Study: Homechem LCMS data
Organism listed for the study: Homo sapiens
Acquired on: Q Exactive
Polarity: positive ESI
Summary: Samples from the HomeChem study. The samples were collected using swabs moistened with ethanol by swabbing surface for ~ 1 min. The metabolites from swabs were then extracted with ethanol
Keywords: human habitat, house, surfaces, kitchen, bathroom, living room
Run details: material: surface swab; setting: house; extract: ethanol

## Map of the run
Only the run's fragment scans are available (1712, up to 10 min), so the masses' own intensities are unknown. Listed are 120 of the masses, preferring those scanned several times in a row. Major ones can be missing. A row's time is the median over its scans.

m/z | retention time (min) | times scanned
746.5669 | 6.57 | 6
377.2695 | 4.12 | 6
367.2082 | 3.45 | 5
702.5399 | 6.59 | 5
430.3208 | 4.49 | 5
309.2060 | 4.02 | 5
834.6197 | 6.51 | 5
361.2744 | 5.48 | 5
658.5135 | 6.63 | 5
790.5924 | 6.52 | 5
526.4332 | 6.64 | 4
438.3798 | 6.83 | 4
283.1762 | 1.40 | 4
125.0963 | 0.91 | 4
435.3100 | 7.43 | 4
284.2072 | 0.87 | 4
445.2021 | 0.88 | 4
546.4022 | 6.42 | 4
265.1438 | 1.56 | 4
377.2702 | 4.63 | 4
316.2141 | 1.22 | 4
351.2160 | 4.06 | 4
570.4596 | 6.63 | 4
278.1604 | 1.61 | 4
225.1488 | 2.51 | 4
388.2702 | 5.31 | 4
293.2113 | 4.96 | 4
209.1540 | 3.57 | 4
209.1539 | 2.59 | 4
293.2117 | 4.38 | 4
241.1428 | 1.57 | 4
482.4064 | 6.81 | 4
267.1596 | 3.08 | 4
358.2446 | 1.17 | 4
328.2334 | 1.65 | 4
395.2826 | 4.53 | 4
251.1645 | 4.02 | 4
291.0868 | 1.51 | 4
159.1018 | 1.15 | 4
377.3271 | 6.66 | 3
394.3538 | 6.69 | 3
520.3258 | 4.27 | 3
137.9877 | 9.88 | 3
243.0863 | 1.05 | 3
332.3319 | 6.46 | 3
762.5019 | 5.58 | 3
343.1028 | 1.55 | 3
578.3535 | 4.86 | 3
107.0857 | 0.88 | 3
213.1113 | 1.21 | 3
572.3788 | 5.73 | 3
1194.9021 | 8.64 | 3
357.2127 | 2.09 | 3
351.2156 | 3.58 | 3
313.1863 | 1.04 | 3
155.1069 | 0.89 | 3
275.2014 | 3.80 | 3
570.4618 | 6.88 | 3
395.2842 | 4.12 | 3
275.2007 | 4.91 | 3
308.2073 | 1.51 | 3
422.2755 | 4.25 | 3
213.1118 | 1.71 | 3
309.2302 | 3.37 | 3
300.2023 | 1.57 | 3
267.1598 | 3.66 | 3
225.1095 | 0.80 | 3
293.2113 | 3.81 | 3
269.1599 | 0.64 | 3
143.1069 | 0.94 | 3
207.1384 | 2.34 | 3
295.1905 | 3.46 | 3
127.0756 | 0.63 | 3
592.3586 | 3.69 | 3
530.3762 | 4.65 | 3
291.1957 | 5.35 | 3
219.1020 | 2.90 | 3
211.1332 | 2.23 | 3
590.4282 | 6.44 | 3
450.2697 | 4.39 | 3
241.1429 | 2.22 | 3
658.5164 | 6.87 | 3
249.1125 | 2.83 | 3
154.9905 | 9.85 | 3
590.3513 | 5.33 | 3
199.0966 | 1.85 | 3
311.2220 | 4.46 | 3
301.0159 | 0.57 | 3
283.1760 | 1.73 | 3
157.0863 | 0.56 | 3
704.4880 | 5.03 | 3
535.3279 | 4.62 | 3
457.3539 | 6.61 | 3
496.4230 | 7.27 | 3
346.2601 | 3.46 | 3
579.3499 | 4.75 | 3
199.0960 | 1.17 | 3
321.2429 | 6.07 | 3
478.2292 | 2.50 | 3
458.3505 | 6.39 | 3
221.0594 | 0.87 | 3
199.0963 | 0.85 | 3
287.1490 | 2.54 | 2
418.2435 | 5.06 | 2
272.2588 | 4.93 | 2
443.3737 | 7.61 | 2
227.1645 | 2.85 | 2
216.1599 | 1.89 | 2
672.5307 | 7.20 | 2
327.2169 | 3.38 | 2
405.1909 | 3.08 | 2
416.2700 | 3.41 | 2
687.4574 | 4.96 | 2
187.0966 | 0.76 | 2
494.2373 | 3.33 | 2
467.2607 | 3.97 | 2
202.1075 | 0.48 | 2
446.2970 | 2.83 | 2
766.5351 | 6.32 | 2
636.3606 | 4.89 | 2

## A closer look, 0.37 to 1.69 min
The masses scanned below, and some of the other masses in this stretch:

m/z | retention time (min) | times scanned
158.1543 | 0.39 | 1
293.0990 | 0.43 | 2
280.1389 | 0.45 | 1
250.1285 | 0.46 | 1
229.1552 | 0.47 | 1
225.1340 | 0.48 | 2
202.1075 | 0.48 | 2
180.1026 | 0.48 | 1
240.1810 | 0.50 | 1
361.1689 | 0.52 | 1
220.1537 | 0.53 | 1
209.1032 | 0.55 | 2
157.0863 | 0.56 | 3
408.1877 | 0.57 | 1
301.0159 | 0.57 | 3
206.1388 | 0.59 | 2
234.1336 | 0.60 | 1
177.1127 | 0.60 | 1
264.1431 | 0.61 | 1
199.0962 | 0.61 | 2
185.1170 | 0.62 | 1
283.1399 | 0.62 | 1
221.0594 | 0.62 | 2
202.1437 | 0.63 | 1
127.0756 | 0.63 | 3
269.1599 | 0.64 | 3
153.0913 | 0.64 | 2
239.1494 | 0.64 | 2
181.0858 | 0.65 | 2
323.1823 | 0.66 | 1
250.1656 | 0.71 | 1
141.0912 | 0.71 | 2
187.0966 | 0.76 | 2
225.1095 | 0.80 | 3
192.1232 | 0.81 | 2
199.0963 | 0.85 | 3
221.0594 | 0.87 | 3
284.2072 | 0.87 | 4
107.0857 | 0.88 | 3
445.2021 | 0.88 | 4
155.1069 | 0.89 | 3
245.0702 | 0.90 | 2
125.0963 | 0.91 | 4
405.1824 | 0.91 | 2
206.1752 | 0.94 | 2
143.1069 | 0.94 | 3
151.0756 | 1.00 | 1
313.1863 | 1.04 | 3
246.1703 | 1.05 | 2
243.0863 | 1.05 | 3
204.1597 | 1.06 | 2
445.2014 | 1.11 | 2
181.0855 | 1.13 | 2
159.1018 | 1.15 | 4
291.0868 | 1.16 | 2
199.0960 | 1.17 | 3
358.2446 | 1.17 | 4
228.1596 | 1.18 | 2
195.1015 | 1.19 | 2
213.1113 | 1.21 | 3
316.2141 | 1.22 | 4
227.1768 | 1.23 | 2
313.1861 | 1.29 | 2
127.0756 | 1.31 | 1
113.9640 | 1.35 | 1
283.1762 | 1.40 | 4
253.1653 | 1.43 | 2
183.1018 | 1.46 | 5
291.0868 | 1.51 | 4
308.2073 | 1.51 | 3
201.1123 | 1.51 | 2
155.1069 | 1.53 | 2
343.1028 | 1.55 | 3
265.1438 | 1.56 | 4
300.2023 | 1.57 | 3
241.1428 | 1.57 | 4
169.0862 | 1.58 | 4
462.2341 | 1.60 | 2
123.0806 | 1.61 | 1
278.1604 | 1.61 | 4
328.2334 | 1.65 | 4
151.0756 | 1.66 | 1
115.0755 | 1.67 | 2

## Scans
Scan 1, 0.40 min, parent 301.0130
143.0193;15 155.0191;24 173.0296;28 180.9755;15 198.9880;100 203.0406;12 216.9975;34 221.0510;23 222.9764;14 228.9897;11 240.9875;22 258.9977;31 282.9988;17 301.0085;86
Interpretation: Not annotated.

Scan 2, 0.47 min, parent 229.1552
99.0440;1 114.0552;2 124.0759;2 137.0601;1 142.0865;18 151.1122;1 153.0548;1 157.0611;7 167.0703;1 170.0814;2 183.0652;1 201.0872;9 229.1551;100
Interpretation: Ion formula probably C11H21N2O3+.

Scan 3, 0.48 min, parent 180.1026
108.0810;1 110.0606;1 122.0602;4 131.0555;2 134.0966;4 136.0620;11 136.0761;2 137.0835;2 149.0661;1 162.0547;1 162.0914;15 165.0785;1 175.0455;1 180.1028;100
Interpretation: Ion C10H14NO2+, likely [M+H]+ of C10H13NO2; structure open.
Possible structures for C10H13NO2 [M+H]+ (probability): Maltoxazine, O=C1CCC2=C1N1CCCC1OC2 6%; CC(O)=C1CC(=O)C2=C1CCCN2 4%; other 90%

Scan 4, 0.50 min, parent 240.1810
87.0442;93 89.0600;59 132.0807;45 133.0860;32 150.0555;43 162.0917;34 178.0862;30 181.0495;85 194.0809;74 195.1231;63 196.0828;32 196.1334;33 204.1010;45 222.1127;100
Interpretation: Composition C10H26NO5+; not identified further. This scan alone may not settle the call.

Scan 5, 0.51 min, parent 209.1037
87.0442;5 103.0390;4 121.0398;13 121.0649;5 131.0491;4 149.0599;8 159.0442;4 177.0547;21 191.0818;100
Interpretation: Low-mass fragments fit 87.0442 C4H7O2+.

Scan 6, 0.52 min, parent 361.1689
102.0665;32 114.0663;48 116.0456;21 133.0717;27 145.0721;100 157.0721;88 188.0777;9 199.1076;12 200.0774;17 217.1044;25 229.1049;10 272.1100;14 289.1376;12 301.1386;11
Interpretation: Low-mass fragments fit 114.0663 C4H8N3O+, 102.0665 C3H8N3O+.

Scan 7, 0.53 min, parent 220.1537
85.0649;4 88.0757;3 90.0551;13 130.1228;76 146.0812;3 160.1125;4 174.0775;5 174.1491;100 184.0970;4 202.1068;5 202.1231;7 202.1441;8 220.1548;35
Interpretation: Level 3: related to the [M+H]+ ion of Bicine, O=C(O)CN(CCO)CCO, with +C4H8 (+56.0626 Da). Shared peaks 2, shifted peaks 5. Likely C10H21NO4, observed as [M+H]+. The link is tentative.

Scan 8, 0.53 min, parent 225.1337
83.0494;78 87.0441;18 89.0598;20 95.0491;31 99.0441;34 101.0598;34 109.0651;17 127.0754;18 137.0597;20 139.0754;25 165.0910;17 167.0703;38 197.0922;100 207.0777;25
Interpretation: Low-mass fragments fit 89.0598 C4H9O2+.

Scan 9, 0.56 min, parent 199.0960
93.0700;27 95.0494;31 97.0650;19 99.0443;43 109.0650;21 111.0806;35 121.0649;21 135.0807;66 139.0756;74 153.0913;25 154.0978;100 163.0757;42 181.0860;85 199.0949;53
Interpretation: Mass differences fit H2O to 181.0860, 2 H2O to 163.0757, C2H4O2 to 139.0756, CH2O2 + H2O to 135.0807. Low-mass fragments fit 154.0978 C7H12N3O+, 135.0807 C9H11O+, 111.0806 C7H11O+, 99.0443 C5H7O2+, 95.0494 C6H7O+.

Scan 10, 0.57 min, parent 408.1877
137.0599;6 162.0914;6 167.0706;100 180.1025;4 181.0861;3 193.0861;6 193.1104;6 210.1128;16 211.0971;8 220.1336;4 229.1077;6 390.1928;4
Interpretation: Ion formula probably C17H30NO10+.
Possible structures for C17H26O10 [M+NH4]+ (probability): COc1cc(CC(O)CO)cc(OC)c1OC1OC(CO)C(O)C(O)C1O 21%; other 79%

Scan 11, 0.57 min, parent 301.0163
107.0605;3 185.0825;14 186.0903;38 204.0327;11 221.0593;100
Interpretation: Candidate ion formulas, none certain: C10H10ClN4O3S+ 0.37. Mass differences fit SO3 to 221.0593.

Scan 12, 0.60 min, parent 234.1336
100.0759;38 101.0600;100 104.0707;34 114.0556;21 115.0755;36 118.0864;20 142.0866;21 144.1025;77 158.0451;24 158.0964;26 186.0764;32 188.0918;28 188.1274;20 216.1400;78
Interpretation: Ion C10H20NO5+, likely [M+H]+ of C10H19NO5; structure open. This scan alone may not settle the call.
Possible structures for C10H19NO5 [M+H]+ (probability): Hopantenic acid, CC(C)(CO)C(O)C(=O)NCCCC(=O)O 9%; CC(O)C(NC(=O)CCCCCO)C(=O)O (in silico) 5%; other 86%

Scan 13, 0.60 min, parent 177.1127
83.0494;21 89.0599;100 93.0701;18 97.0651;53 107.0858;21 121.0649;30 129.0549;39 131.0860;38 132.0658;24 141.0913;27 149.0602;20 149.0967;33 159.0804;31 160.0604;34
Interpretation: Possibly a dimer of the ion at 89.0599. Mass differences fit 2 H2O to 141.0913. Low-mass fragments fit 132.0658 C5H10NO3+, 89.0599 C4H9O2+.

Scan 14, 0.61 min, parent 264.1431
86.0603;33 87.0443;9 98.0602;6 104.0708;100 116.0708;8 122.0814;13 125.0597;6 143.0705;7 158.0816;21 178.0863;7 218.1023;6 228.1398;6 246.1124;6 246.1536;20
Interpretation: Ion formula probably C11H22NO6+.

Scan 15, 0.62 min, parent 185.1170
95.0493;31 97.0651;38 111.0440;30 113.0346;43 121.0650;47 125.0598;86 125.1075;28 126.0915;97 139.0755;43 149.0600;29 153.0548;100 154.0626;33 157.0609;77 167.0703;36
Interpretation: Ion formula probably C10H17O3+. This scan alone may not settle the call.

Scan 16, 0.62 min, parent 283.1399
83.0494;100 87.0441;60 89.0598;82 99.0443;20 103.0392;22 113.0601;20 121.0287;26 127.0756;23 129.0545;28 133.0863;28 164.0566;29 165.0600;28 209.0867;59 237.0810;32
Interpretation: Ion formula probably C11H23O8+. This ion alone may not settle the call.

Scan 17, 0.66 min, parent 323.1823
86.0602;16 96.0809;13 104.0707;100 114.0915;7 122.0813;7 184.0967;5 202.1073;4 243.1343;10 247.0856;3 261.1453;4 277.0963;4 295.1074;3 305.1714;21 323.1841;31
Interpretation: Candidate ion formulas, none certain: C13H27N2O7+ 0.86; C14H31N2O2S2+ 0.08. The first would be C13H26N2O7 as [M+H]+. Mass differences fit H2O to 305.1714. Low-mass fragments fit 122.0813 C4H12NO3+, 114.0915 C6H12NO+, 104.0707 C4H10NO2+, 96.0809 C6H10N+, 86.0602 C4H8NO+.

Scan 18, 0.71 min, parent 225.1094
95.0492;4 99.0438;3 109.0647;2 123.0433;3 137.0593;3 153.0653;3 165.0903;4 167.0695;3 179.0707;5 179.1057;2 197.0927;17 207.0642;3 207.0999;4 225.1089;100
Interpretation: Ion formula probably C10H18NaO4+. This scan alone may not settle the call.

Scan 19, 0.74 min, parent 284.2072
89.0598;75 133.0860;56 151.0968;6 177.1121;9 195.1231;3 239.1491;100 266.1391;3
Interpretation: Assigned ions: 239.1491 C10H23O6+, 133.0860 C6H13O3+, 89.0598 C4H9O2+. Tentatively 3,6,9,12,15-Pentaoxaheptadecan-1-ol, CCOCCOCCOCCOCCOCCO (C12H26O6, [M+NH4]+). Likely class: Organooxygen compounds.
Possible structures for C12H26O6 [M+NH4]+ (probability): 3,6,9,12,15-Pentaoxaheptadecan-1-ol, CCOCCOCCOCCOCCOCCO 55%; other 45%

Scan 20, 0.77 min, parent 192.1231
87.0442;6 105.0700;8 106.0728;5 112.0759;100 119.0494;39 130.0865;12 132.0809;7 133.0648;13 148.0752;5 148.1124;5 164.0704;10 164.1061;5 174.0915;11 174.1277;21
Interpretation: Peaks explained: 130.0865 C6H12NO2+, 112.0759 C6H10NO+. Ion formula probably C8H18NO4+.
Possible structures for C8H17NO4 [M+H]+ (probability): 4-[2-(2-hydroxyethoxy)ethylamino]butanoic acid, O=C(O)CCCNCCOCCO 44%; CC(C)C(NC(C)C(O)O)C(=O)O 9%; other 47%

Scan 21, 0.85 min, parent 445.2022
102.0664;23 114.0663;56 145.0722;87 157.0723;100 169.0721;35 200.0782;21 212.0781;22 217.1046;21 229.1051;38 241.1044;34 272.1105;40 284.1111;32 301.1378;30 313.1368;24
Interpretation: Candidate ion formulas, none certain: C21H29N6O3S+ 0.50. Low-mass fragments fit 169.0721 C6H9N4O2+, 114.0663 C4H8N3O+, 102.0664 C3H8N3O+.

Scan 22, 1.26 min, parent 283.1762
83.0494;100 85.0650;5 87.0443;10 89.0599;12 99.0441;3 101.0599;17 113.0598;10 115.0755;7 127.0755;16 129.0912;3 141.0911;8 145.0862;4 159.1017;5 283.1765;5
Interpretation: Fragments: 127.0755 C7H11O2+, 113.0598 C6H9O2+, 101.0599 C5H9O2+, 89.0599 C4H9O2+, 87.0443 C4H7O2+, 83.0494 C5H7O+. Ion C12H27O7+, likely [M+H]+ of C12H26O7; structure open.

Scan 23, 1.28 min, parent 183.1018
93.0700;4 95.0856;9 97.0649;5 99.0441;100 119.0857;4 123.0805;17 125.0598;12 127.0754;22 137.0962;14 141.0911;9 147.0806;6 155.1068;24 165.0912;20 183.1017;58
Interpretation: Composition C10H15O3+; not identified further.

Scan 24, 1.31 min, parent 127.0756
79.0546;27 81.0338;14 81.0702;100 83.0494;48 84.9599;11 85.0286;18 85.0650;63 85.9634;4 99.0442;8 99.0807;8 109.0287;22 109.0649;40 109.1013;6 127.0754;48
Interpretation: Composition C7H11O2+; not identified further.

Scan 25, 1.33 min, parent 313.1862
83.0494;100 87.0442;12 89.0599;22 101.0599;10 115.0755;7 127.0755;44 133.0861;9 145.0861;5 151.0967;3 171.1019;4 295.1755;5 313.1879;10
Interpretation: Peaks explained: 127.0755 C7H11O2+, 89.0599 C4H9O2+, 83.0494 C5H7O+. Ion C13H29O8+, likely [M+H]+ of C13H28O8; structure open.
Possible structures for C13H28O8 [M+H]+ (probability): pentaerythritol ethoxylate (3/4 EO/OH), OCCOCC(COCCO)(COCCO)COCCO 17%; OCCOCCOCC(CO)(COCCO)COCCO 5%; other 78%

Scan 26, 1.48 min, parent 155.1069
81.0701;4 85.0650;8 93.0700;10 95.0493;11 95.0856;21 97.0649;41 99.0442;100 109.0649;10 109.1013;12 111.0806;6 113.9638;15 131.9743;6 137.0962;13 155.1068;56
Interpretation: Fragments: 137.0962 C9H13O+, 109.1013 C8H13+, 99.0442 C5H7O2+, 97.0649 C6H9O+, 95.0856 C7H11+, 95.0493 C6H7O+. Composition C9H15O2+; not identified further.

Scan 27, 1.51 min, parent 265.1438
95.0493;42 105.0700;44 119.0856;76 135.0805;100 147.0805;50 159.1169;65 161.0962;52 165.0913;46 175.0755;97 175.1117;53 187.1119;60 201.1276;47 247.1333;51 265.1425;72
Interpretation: Composition C15H21O4+; not identified further.

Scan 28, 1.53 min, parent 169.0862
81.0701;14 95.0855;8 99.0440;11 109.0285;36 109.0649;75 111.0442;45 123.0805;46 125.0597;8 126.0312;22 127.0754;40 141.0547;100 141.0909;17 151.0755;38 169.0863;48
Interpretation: Composition C9H13O3+; not identified further.

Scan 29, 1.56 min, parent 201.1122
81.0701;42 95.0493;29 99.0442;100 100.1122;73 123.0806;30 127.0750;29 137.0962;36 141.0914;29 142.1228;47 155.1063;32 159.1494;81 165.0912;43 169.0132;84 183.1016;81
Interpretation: Composition C10H17O4+; not identified further.

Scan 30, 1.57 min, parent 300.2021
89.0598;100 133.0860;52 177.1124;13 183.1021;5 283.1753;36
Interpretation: Assigned ions: 283.1753 C12H27O7+, 133.0860 C6H13O3+, 89.0598 C4H9O2+. Best structure, with high confidence: Hexaethylene glycol, OCCOCCOCCOCCOCCOCCO (C12H26O7, [M+NH4]+). Likely class: Organooxygen compounds.
Possible structures for C12H26O7 [M+NH4]+ (probability): Hexaethylene glycol, OCCOCCOCCOCCOCCOCCO 95%; other 5%

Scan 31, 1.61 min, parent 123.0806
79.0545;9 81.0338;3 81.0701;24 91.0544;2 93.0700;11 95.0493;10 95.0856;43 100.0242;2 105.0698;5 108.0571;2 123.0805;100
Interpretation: Assigned ions: 95.0856 C7H11+, 95.0493 C6H7O+, 93.0700 C7H9+, 81.0701 C6H9+. Composition C8H11O+; not identified further.

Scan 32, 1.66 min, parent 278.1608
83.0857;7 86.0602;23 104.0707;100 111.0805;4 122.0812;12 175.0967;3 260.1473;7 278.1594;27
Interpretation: Assigned product ions: 122.0812 C4H12NO3+, 104.0707 C4H10NO2+, 86.0602 C4H8NO+. Ion C12H24NO6+, likely [M+H]+ of C12H23NO6; structure open.

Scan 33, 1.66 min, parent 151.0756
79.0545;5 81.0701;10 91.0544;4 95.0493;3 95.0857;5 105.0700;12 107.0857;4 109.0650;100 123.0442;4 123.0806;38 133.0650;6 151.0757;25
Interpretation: Assigned ions: 123.0806 C8H11O+, 109.0650 C7H9O+, 105.0700 C8H9+, 81.0701 C6H9+. Composition C9H11O2+; not identified further.

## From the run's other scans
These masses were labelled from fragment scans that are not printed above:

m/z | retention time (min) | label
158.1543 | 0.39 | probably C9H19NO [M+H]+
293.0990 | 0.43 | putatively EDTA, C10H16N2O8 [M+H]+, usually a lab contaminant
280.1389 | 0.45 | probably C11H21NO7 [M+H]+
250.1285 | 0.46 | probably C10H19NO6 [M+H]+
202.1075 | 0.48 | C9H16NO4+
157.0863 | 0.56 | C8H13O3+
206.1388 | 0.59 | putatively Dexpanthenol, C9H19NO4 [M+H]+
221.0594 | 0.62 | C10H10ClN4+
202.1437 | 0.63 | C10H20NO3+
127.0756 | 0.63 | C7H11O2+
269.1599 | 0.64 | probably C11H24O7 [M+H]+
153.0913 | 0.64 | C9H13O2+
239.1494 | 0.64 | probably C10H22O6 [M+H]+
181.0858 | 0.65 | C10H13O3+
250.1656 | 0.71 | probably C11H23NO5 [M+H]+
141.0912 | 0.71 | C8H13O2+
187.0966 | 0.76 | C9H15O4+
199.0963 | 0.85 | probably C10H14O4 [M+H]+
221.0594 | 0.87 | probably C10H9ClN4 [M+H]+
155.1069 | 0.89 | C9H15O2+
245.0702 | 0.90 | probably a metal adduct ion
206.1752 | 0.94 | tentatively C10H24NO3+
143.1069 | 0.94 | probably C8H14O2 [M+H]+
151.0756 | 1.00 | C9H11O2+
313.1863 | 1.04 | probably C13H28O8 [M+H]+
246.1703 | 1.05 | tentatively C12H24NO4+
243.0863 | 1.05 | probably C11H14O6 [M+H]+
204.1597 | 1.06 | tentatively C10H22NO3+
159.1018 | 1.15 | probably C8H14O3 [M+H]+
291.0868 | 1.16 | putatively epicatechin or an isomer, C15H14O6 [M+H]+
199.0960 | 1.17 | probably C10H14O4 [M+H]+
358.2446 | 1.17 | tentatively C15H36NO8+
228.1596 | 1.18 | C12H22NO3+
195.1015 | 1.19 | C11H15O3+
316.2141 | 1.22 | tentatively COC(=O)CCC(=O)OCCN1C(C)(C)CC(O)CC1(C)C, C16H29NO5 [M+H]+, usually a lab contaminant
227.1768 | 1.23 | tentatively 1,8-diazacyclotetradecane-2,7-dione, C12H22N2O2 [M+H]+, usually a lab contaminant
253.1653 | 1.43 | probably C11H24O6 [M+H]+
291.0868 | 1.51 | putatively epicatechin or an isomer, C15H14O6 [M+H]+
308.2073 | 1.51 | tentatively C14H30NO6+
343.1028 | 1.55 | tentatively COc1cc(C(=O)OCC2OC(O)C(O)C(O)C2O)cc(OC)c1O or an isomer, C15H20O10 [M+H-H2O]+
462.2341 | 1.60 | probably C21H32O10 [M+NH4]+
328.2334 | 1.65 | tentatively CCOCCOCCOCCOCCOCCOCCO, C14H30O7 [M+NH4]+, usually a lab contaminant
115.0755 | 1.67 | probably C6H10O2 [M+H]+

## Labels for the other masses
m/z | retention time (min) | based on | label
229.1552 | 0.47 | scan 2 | tentatively C11H21N2O3+
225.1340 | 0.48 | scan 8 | unlabelled
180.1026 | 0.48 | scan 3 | probably C10H13NO2 [M+H]+
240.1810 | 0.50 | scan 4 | probably C10H26NO5+
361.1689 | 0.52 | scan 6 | unlabelled
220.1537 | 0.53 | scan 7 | probably C10H21NO4 [M+H]+
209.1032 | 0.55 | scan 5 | unlabelled
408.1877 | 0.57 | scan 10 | tentatively C17H30NO10+
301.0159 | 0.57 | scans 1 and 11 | unlabelled
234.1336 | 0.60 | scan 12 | probably C10H19NO5 [M+H]+
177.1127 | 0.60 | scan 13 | unlabelled
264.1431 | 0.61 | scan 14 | tentatively C11H22NO6+
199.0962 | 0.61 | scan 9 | unlabelled
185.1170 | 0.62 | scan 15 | tentatively C10H17O3+
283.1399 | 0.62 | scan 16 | tentatively C11H23O8+
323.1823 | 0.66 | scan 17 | unlabelled
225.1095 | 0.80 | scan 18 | tentatively C10H18NaO4+
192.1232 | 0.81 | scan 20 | tentatively C8H18NO4+
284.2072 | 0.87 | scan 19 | tentatively 3,6,9,12,15-Pentaoxaheptadecan-1-ol, C12H26O6 [M+NH4]+, usually a lab contaminant
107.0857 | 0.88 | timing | probably [M+H-2H2O]+ of the molecule that gives 143.1069 (C8H14O2)
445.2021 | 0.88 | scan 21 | unlabelled
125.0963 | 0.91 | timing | probably [M+H-H2O]+ of the molecule that gives 143.1069 (C8H14O2)
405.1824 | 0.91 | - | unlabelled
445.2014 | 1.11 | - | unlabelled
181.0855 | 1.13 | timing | probably [M+H-H2O]+ of the molecule that gives 199.0960 (C10H14O4)
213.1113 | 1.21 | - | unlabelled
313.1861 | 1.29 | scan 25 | probably C13H28O8 [M+H]+
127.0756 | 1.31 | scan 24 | C7H11O2+
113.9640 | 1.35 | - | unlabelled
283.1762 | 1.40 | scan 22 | probably C12H26O7 [M+H]+
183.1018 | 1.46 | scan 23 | C10H15O3+
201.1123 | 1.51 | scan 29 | C10H17O4+
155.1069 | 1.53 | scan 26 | C9H15O2+
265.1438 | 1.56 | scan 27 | C15H21O4+
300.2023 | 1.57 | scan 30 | Hexaethylene glycol, C12H26O7 [M+NH4]+, usually a lab contaminant
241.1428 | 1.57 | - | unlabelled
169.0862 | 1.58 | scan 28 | C9H13O3+
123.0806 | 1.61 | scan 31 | C8H11O+
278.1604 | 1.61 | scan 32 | probably C12H23NO6 [M+H]+
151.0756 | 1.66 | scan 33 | C9H11O2+

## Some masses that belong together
- At 0.94 min, 3 masses probably come from one molecule, C8H14O2: 143.1069 [M+H]+, 125.0963 [M+H-H2O]+ and 107.0857 [M+H-2H2O]+.
- At 1.17 min, 2 masses probably come from one molecule, C10H14O4: 199.0960 [M+H]+ and 181.0855 [M+H-H2O]+.